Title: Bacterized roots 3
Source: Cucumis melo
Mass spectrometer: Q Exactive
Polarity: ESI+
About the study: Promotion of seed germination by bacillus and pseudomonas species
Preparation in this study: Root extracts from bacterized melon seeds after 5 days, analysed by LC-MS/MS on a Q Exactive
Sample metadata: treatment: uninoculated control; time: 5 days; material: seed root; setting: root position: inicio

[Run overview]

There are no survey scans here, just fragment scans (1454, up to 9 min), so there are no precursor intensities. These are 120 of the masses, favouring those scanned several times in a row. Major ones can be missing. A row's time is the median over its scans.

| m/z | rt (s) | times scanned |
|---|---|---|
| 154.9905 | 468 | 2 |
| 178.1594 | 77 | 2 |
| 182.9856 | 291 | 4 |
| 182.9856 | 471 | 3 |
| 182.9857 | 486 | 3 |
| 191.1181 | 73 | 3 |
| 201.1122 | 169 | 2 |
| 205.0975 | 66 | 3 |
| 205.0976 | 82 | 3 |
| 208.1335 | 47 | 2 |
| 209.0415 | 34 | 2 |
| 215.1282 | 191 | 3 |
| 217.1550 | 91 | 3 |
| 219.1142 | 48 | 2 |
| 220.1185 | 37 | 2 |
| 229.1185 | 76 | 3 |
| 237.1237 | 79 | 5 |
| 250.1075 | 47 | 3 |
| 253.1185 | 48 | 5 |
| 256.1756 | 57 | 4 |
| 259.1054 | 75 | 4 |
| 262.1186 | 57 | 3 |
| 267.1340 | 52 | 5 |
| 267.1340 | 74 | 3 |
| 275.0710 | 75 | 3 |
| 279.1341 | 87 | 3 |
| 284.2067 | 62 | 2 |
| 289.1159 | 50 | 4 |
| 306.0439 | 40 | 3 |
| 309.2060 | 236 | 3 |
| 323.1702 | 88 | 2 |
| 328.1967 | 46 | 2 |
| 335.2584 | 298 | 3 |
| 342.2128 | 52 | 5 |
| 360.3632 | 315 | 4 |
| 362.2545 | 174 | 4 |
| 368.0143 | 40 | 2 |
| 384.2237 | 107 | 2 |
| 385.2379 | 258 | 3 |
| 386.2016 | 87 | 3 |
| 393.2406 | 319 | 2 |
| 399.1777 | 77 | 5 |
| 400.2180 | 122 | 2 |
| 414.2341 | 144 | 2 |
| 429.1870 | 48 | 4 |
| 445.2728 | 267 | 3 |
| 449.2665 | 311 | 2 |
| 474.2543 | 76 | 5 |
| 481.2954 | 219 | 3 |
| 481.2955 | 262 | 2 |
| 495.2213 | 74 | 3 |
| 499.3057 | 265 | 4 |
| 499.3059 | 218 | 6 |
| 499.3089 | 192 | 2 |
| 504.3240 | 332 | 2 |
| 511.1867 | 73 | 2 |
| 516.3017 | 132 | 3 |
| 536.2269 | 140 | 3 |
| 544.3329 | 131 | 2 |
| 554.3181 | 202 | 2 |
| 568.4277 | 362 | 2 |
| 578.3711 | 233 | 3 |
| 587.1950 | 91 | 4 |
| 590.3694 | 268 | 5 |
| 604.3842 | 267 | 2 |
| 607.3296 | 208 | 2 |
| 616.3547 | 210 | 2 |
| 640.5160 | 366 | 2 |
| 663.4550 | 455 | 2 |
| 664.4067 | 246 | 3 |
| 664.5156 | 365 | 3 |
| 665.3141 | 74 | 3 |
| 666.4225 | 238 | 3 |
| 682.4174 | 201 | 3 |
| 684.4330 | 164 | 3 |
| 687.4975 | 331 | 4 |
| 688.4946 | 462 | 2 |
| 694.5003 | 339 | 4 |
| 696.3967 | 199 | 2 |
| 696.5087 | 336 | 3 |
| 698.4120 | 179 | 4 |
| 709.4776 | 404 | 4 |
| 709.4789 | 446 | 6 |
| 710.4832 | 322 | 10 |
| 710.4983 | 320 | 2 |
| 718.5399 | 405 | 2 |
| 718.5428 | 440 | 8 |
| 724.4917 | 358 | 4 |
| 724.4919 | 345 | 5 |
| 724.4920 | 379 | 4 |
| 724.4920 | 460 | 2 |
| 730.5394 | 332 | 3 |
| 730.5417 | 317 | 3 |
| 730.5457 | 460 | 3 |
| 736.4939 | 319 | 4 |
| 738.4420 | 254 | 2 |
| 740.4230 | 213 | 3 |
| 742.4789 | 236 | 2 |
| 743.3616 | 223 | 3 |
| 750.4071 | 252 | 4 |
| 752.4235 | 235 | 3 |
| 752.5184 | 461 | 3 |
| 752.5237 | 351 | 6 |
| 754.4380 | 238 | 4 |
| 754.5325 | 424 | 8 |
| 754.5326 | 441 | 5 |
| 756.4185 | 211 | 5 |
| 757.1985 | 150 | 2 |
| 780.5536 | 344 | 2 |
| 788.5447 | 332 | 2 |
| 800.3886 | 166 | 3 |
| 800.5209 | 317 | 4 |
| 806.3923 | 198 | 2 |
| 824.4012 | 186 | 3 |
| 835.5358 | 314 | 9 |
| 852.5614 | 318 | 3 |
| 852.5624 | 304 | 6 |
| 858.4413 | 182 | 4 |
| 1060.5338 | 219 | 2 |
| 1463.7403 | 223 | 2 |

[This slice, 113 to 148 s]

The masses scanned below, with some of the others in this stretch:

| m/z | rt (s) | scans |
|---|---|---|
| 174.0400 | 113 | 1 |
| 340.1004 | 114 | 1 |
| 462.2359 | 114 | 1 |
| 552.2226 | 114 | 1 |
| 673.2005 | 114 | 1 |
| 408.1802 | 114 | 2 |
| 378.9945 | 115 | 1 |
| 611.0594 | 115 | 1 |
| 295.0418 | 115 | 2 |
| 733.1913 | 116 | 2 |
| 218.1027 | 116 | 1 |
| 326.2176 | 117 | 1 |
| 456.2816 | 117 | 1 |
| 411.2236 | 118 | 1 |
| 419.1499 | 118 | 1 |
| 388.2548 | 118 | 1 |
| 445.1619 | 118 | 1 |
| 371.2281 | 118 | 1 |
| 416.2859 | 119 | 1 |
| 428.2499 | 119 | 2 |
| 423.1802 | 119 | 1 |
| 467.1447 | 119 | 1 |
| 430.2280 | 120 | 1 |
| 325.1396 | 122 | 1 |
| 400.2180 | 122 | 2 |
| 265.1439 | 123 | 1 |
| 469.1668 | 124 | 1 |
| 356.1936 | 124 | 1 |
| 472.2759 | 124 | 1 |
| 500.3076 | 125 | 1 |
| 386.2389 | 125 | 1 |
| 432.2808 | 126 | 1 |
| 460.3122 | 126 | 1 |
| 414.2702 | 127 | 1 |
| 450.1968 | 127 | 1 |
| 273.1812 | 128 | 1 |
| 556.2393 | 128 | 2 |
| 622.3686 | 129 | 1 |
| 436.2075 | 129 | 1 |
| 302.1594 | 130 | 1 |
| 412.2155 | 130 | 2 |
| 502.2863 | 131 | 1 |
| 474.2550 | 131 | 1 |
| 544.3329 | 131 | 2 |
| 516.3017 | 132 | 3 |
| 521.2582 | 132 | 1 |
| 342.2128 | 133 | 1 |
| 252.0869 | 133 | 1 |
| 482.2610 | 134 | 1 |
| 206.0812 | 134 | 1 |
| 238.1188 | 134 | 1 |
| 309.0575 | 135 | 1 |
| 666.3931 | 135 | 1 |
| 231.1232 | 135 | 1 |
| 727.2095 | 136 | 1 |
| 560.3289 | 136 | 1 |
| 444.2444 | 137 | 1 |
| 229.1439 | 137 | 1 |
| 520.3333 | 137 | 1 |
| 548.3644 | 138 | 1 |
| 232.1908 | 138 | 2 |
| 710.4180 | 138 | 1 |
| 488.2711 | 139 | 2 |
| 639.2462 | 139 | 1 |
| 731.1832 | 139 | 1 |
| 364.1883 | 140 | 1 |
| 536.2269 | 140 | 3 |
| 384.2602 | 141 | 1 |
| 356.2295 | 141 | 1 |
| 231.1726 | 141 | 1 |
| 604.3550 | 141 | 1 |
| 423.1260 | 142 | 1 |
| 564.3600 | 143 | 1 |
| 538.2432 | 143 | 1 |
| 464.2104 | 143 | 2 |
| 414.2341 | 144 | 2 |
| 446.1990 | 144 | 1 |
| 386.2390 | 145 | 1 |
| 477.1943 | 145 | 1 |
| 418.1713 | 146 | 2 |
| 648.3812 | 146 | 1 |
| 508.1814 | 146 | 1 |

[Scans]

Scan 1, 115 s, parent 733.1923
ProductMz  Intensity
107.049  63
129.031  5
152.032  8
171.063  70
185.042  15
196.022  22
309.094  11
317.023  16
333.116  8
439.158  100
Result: Fragments with one fitting formula: 107.049 C7H7O+. Ranked ion formulas (unconfirmed): C27H38N2NaO20+ 0.13.

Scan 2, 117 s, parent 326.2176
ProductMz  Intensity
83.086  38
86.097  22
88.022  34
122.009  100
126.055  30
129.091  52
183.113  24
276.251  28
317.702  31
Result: Best ion formula, uncertain: C14H32NO7+. This ion alone may not settle the call. Estimated probability 0.77.

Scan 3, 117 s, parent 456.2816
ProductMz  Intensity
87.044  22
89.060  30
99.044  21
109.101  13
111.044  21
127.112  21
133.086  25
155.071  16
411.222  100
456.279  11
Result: Mass differences fit C2H7N to 411.222. Fragments with one fitting formula: 133.086 C6H13O3+, 127.112 C8H15O+, 99.044 C5H7O2+, 89.060 C4H9O2+, 87.044 C4H7O2+. Commonly read as 133.086 (polyethylene glycol unit), 89.060 (polyethylene glycol unit), though other structures fit. Ranked ion formulas (unconfirmed): C20H42NO10+ 0.65.

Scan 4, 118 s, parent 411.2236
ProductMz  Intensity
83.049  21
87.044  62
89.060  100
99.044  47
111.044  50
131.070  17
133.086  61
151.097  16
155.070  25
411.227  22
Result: C18H35O10+; most likely C18H34O10 as [M+H]+. No structure assigned. Estimated probability 0.87.
Ranked candidates for C18H34O10 [M+H]+: OCCOCCOCCOC1COC2C(OCCOCCOCCO)COC12 (in silico) (0.10); not listed (0.90)

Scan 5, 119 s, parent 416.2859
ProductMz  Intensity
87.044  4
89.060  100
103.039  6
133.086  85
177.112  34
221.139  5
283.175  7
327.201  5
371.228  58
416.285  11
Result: Mass differences fit C2H7N to 371.228. Peaks explained: 371.228 C16H35O9+, 177.112 C8H17O4+, 133.086 C6H13O3+, 89.060 C4H9O2+. C18H42NO9+; most likely C18H38O9 as [M+NH4]+. No structure assigned. Estimated probability 0.84. Class: Organooxygen compounds.
Ranked candidates for C18H38O9 [M+NH4]+: 3,6,9,12,15,18,21,24-octaoxahexacosan-1-ol, CCOCCOCCOCCOCCOCCOCCOCCOCCO (0.41); not listed (0.59)

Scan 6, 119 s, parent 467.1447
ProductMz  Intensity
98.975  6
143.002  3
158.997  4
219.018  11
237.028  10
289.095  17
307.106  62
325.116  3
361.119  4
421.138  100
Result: Reads as metal adduct ion. Estimated probability 0.72.

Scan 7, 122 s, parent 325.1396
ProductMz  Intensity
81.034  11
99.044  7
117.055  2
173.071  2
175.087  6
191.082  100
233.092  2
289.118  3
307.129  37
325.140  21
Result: Mass differences fit H2O to 307.129. Peaks explained: 307.129 C15H19N2O5+, 191.082 C10H11N2O2+. [M+H]+ of C15H20N2O6, probably Quinoxalinedione + 2Methyl +, Cc1cc2[nH]c(=O)c(=O)n(CC(O)C(O)C(O)CO)c2cc1C. Estimated probability 0.84. Class: Diazanaphthalenes.
Ranked candidates for C15H20N2O6 [M+H]+: Quinoxalinedione + 2Methyl +, Cc1cc2[nH]c(=O)c(=O)n(CC(O)C(O)C(O)CO)c2cc1C (0.84); not listed (0.16)

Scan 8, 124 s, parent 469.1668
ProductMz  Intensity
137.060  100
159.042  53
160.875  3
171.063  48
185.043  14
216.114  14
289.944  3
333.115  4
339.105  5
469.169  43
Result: [M+Na]+ of C20H30O11; probably CCC(C)(O)C(O)C(=O)OCc1ccc(OC2OC(CO)C(O)C(O)C2O)c(OC)c1 or a near isomer. Estimated probability 0.75. Class: Organooxygen compounds.
Ranked candidates for C20H30O11 [M+Na]+: CCC(C)(O)C(O)C(=O)OCc1ccc(OC2OC(CO)C(O)C(O)C2O)c(OC)c1 (0.23); not listed (0.77)

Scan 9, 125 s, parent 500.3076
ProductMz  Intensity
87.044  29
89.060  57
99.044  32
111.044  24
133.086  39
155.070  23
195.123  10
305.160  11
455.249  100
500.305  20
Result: Mass differences fit C2H7N to 455.249. Best ion formula, uncertain: C22H46NO11+. Estimated probability 0.64.
Ranked candidates for C22H42O11 [M+NH4]+: CCOCCOCCOCCOC1COC2C(OCCOCCOCCOCCO)COC12 (in silico) (0.12); not listed (0.88)

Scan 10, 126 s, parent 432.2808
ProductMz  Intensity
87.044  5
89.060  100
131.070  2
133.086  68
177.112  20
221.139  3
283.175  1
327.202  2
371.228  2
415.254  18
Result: Mass differences fit NH3 to 415.254. Assigned ions: 415.254 C18H39O10+, 177.112 C8H17O4+, 133.086 C6H13O3+, 89.060 C4H9O2+. [M+NH4]+ of C18H38O10, probably Nonaethylene glycol, OCCOCCOCCOCCOCCOCCOCCOCCOCCO. Estimated probability 0.88. Class: Organooxygen compounds.
Ranked candidates for C18H38O10 [M+NH4]+: Nonaethylene glycol, OCCOCCOCCOCCOCCOCCOCCOCCOCCO (0.88); not listed (0.12)

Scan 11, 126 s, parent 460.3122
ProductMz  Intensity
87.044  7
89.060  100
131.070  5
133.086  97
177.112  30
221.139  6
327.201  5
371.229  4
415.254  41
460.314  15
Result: Mass differences fit C2H7N to 415.254. Tentatively PEG-10EO, CCOCCOCCOCCOCCOCCOCCOCCOCCOCCO (C20H42O10, [M+NH4]+). Estimated probability 0.55. Class: Organooxygen compounds.
Ranked candidates for C20H42O10 [M+NH4]+: PEG-10EO, CCOCCOCCOCCOCCOCCOCCOCCOCCOCCO (0.55); not listed (0.45)

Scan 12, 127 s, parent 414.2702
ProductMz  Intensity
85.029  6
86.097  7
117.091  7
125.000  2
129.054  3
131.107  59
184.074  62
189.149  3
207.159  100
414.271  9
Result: Fragments with one fitting formula: 131.107 C7H15O2+, 117.091 C6H13O2+, 86.097 C5H12N+, 85.029 C4H5O2+.

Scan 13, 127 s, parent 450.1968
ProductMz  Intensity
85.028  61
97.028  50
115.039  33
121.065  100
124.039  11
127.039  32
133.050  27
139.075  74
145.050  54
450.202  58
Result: Fragments with one fitting formula: 145.050 C6H9O4+, 121.065 C8H9O+, 115.039 C5H7O3+, 97.028 C5H5O2+, 85.028 C4H5O2+. Ranked ion formulas (unconfirmed): C19H32NO11+ 0.81. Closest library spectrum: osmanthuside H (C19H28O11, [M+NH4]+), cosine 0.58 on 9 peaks; too weak to name it.

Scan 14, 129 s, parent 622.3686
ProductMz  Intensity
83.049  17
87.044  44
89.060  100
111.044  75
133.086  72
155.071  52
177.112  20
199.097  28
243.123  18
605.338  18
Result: Fragments with one fitting formula: 155.071 C8H11O3+, 133.086 C6H13O3+, 111.044 C6H7O2+, 89.060 C4H9O2+, 87.044 C4H7O2+. Commonly read as 133.086 (polyethylene glycol unit), 89.060 (polyethylene glycol unit), though other structures fit. Ranked ion formulas (unconfirmed): C32H52N3O9+ 0.30.

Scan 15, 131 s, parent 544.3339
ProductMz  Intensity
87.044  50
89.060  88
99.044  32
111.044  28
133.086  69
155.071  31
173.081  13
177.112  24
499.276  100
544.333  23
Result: Mass differences fit C2H7N to 499.276. Best ion formula, uncertain: C24H50NO12+. Estimated probability 0.75.

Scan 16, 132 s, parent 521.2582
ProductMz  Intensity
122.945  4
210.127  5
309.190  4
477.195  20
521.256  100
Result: C22H42NaO12+; most likely C22H42O12 as [M+Na]+. No structure assigned. This ion alone may not settle the call. Estimated probability 0.71.

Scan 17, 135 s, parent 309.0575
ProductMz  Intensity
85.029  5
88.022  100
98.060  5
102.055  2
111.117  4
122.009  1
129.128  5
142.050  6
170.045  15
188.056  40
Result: Fragments with one fitting formula: 98.060 C5H8NO+, 85.029 C4H5O2+. Ranked ion formulas (unconfirmed): C10H17N2O5S2+ 0.70. Top candidate: [M+H]+ of C10H16N2O5S2.

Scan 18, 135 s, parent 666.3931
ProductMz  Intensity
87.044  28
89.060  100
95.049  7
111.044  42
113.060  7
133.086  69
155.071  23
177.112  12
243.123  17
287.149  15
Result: [2M+NH4]+ of C14H28O8; a weak lead is CCCCOCCOCCOC1OC(CO)C(O)C(O)C1O or something close to it. Estimated probability 0.61. Class: Organooxygen compounds. This ion alone may not settle the call.

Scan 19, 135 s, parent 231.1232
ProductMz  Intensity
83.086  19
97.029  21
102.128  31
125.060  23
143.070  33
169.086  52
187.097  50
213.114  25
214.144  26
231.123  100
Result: Best ion formula, uncertain: C11H19O5+. Estimated probability 0.57.

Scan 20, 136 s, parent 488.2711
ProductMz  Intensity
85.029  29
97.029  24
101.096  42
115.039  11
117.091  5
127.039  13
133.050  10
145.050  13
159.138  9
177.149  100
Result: Assigned ions: 177.149 C9H21O3+, 101.096 C6H13O+, 97.029 C5H5O2+, 85.029 C4H5O2+. Best ion formula, uncertain: C20H42NO12+. Estimated probability 0.70.

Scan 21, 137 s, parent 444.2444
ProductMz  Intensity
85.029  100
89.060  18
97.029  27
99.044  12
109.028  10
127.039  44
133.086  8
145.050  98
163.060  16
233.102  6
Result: C18H38NO11+; most likely C18H34O11 as [M+NH4]+. No structure assigned. Estimated probability 0.97. Class: Fatty Acyls.
Ranked candidates for C18H34O11 [M+NH4]+: CCCCCCOC1OC(CO)C(OC2OC(CO)C(O)C(O)C2O)C(O)C1O (0.25); CCCCCCOC1OC(COC2OC(CO)C(O)C(O)C2O)C(O)C(O)C1O (0.04); not listed (0.71)

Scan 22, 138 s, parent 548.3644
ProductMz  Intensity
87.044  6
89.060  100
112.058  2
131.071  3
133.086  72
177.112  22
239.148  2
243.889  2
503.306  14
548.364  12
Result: C24H54NO12+; most likely C24H50O12 as [M+NH4]+. No structure assigned. Estimated probability 0.94. Class: Organooxygen compounds.
Ranked candidates for C24H50O12 [M+NH4]+: CCOCCOCCOCCOCCOCCOCCOCCOCCOCCOCCOCCO (in silico) (0.13); not listed (0.87)

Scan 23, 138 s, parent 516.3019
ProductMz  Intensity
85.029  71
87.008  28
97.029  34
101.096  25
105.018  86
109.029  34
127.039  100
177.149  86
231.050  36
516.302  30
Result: Elutes with scan 16, and together they fit one molecule, C22H42O12, as [M+Na]+ there and [M+NH4]+ here. So this ion is probably C22H46NO12+.

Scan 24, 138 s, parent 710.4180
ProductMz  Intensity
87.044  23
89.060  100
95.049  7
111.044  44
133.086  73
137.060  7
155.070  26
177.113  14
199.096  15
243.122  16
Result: Fragments with one fitting formula: 133.086 C6H13O3+, 111.044 C6H7O2+, 95.049 C6H7O+, 89.060 C4H9O2+, 87.044 C4H7O2+. Commonly read as 133.086 (polyethylene glycol unit), 89.060 (polyethylene glycol unit), though other structures fit.

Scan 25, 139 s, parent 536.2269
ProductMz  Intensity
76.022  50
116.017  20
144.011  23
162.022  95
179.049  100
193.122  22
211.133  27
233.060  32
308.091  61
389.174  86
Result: C22H38N3O10S+; most likely C22H37N3O10S as [M+H]+. No structure assigned. Estimated probability 0.81. Class: Carboxylic acids and derivatives.

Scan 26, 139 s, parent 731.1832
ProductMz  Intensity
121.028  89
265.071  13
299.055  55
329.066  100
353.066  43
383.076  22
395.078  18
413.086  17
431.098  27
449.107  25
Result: Assigned ions: 353.066 C19H13O7+, 329.066 C17H13O7+, 299.055 C16H11O6+, 121.028 C7H5O2+. C34H35O18+; most likely C34H34O18 as [M+H]+. No structure assigned. Estimated probability 1.00. Class: Flavonoids.

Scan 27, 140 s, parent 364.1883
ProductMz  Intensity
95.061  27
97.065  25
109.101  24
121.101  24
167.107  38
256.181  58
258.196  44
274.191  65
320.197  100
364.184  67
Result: Fragments with one fitting formula: 121.101 C9H13+, 109.101 C8H13+, 97.065 C6H9O+, 95.061 C5H7N2+. Ranked ion formulas (unconfirmed): C18H26N3O5+ 0.11.

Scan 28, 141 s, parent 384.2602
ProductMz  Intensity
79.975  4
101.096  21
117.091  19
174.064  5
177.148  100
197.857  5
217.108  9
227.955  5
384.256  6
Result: Assigned product ions: 177.148 C9H21O3+, 117.091 C6H13O2+, 101.096 C6H13O+. Best ion formula, uncertain: C17H38NO8+. Estimated probability 0.58.

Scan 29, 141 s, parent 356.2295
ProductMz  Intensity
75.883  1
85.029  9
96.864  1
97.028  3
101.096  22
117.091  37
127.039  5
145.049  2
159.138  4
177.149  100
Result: C15H34NO8+; most likely C15H30O8 as [M+NH4]+. No structure assigned. Estimated probability 0.72.

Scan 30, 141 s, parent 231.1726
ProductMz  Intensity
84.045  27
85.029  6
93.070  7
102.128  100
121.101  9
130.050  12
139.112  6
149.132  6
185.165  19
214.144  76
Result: Fragments with one fitting formula: 149.132 C11H17+, 139.112 C9H15O+, 121.101 C9H13+, 93.070 C7H9+, 85.029 C4H5O2+.

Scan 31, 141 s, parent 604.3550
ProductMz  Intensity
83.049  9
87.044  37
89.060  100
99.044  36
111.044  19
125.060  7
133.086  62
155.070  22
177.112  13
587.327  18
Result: Fragment formulas: 133.086 C6H13O3+, 89.060 C4H9O2+, 87.044 C4H7O2+. C26H54NO14+; most likely C26H50O14 as [M+NH4]+. No structure assigned. Estimated probability 0.97.

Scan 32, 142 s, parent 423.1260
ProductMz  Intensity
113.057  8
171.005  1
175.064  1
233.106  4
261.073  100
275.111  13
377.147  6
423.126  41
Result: Mass differences fit C6H10O5 to 261.073. C18H24NaO10+; most likely C18H24O10 as [M+Na]+. No structure assigned. This ion alone may not settle the call. Estimated probability 0.76.

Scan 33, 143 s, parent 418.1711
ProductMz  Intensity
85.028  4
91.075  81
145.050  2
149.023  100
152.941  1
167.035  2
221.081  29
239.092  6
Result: Comes out with scan 32, and together they fit one molecule, C18H24O10, as [M+Na]+ there and [M+NH4]+ here. So this ion is probably C18H28NO10+.

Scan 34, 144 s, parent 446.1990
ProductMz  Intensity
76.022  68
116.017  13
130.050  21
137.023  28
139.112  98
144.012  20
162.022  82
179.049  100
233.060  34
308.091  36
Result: Fragments with one fitting formula: 139.112 C9H15O+, 130.050 C5H8NO3+.

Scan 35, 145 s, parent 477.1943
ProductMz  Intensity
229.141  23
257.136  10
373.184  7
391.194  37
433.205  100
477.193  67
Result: Mass differences fit CO2 to 433.205, C3H2O3 to 391.194. Ranked ion formulas (unconfirmed): C19H34NaO12+ 0.63. Top candidate: [M+Na]+ of C19H34O12.

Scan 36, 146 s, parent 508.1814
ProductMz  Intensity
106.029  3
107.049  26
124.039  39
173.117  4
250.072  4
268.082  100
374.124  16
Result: Assigned product ions: 268.082 C12H14NO6+, 124.039 C6H6NO2+. C24H30NO11+; most likely C24H29NO11 as [M+H]+. No structure assigned. Estimated probability 0.85. Class: Organooxygen compounds.

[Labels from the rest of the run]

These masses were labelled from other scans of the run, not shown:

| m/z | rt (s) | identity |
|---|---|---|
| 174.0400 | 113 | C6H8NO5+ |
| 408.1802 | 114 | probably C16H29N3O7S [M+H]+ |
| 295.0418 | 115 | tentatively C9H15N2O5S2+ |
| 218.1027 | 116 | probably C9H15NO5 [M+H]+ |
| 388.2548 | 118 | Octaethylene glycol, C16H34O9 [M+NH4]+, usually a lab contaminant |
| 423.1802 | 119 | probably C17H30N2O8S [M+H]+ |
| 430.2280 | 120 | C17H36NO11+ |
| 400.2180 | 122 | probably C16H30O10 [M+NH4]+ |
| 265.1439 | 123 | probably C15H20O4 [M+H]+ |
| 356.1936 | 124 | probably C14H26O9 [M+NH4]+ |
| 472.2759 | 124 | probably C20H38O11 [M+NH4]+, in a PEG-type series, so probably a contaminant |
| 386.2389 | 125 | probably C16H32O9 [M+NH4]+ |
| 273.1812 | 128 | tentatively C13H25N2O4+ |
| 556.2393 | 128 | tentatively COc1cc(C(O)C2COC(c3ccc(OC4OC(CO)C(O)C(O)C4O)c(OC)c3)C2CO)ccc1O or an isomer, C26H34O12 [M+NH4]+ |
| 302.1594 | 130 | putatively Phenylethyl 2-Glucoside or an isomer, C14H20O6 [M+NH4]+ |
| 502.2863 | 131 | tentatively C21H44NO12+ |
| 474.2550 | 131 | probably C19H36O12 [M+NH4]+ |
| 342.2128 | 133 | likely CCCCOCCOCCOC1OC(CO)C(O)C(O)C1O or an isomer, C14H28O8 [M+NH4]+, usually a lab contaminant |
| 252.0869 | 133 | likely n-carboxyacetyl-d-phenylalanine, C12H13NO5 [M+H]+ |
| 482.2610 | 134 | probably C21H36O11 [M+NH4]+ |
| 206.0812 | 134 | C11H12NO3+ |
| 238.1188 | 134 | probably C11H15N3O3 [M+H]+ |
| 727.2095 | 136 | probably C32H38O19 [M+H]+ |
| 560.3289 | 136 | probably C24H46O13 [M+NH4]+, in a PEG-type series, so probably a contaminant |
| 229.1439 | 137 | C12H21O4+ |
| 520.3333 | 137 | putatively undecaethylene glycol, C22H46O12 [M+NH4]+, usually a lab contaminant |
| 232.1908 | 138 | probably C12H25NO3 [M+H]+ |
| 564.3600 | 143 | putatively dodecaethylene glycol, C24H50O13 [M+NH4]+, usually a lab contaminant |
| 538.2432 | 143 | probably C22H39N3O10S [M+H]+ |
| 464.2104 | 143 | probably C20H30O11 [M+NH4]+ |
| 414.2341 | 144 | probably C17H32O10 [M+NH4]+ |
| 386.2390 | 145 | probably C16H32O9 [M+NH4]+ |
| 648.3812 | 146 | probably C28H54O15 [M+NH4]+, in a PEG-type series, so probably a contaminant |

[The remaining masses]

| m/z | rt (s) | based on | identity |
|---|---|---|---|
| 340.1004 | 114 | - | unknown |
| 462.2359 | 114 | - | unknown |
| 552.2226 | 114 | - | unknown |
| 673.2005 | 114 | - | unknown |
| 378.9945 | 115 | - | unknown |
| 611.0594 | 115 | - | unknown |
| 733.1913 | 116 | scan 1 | unknown |
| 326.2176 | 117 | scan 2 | tentatively C14H32NO7+ |
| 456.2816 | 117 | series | likely a PEG-type polymer or detergent, one of a series with steps of C2H4O |
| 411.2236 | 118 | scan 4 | probably C18H34O10 [M+H]+ |
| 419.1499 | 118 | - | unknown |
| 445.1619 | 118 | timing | probably [M+Na]+ of the molecule that gives 423.1802 (C17H30N2O8S) |
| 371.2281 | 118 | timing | probably [M+H]+ of the molecule that gives 388.2548 (Octaethylene glycol), usually a lab contaminant |
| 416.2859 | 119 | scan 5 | probably C18H38O9 [M+NH4]+ |
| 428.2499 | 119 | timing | probably [M+NH4]+ of the molecule that gives 411.2236 (C18H34O10) |
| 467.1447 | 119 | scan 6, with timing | probably [M+2Na-H]+ of the molecule that gives 423.1802 (C17H30N2O8S) |
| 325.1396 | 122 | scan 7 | likely Quinoxalinedione + 2Methyl +, C15H20N2O6 [M+H]+ |
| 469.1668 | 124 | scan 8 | likely CCC(C)(O)C(O)C(=O)OCc1ccc(OC2OC(CO)C(O)C(O)C2O)c(OC)c1 or an isomer, C20H30O11 [M+Na]+ |
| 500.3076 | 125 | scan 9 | tentatively C22H46NO11+, in a PEG-type series, so probably a contaminant |
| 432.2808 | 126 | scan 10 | likely Nonaethylene glycol, C18H38O10 [M+NH4]+, usually a lab contaminant |
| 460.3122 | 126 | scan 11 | tentatively PEG-10EO, C20H42O10 [M+NH4]+, usually a lab contaminant |
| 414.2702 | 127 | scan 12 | unknown |
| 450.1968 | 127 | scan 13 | unknown |
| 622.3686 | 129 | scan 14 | unknown |
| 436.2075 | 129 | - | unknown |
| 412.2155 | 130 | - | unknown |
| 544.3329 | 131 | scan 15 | tentatively C24H50NO12+, in a PEG-type series, so probably a contaminant |
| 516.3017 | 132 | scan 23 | probably C22H42O12 [M+NH4]+, in a PEG-type series, so probably a contaminant |
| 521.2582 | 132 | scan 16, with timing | probably [M+Na]+ of the molecule that gives 516.3017 (C22H42O12), in a PEG-type series, so probably a contaminant |
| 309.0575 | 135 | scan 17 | unknown |
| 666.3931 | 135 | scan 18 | tentatively CCCCOCCOCCOC1OC(CO)C(O)C(O)C1O or an isomer, C14H28O8 [2M+NH4]+, usually a lab contaminant |
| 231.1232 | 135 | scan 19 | tentatively C11H19O5+ |
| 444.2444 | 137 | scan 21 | probably C18H34O11 [M+NH4]+ |
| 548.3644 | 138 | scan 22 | probably C24H50O12 [M+NH4]+ |
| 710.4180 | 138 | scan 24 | unknown |
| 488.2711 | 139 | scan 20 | tentatively C20H42NO12+ |
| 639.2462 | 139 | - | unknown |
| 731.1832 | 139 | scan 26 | probably C34H34O18 [M+H]+ |
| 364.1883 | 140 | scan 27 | unknown |
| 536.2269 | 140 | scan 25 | probably C22H37N3O10S [M+H]+ |
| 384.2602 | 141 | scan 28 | tentatively C17H38NO8+ |
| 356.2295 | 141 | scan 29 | probably C15H30O8 [M+NH4]+ |
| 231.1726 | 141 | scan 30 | unknown |
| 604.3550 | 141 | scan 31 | probably C26H50O14 [M+NH4]+, in a PEG-type series, so probably a contaminant |
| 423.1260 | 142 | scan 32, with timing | probably [M+Na]+ of the molecule that gives 418.1713 (C18H24O10) |
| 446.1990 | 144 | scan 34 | unknown |
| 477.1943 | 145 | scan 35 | unknown |
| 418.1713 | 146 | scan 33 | probably C18H24O10 [M+NH4]+ |
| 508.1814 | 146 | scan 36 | probably C24H29NO11 [M+H]+ |

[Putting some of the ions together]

- At 118 s, 2 masses probably come from one molecule, C18H34O10: 411.2236 [M+H]+ and 428.2499 [M+NH4]+.
- At 118 s, 2 masses probably come from one molecule, Octaethylene glycol (C16H34O9), usually a lab contaminant: 388.2548 [M+NH4]+ and 371.2281 [M+H]+.
- At 119 s, 3 masses probably come from one molecule, C17H30N2O8S: 423.1802 [M+H]+, 445.1619 [M+Na]+ and 467.1447 [M+2Na-H]+.
- At 132 s, 2 masses probably come from one molecule, C22H42O12, in a PEG-type series, so probably a contaminant: 516.3017 [M+NH4]+ and 521.2582 [M+Na]+.
- At 146 s, 2 masses probably come from one molecule, C18H24O10: 418.1713 [M+NH4]+ and 423.1260 [M+Na]+.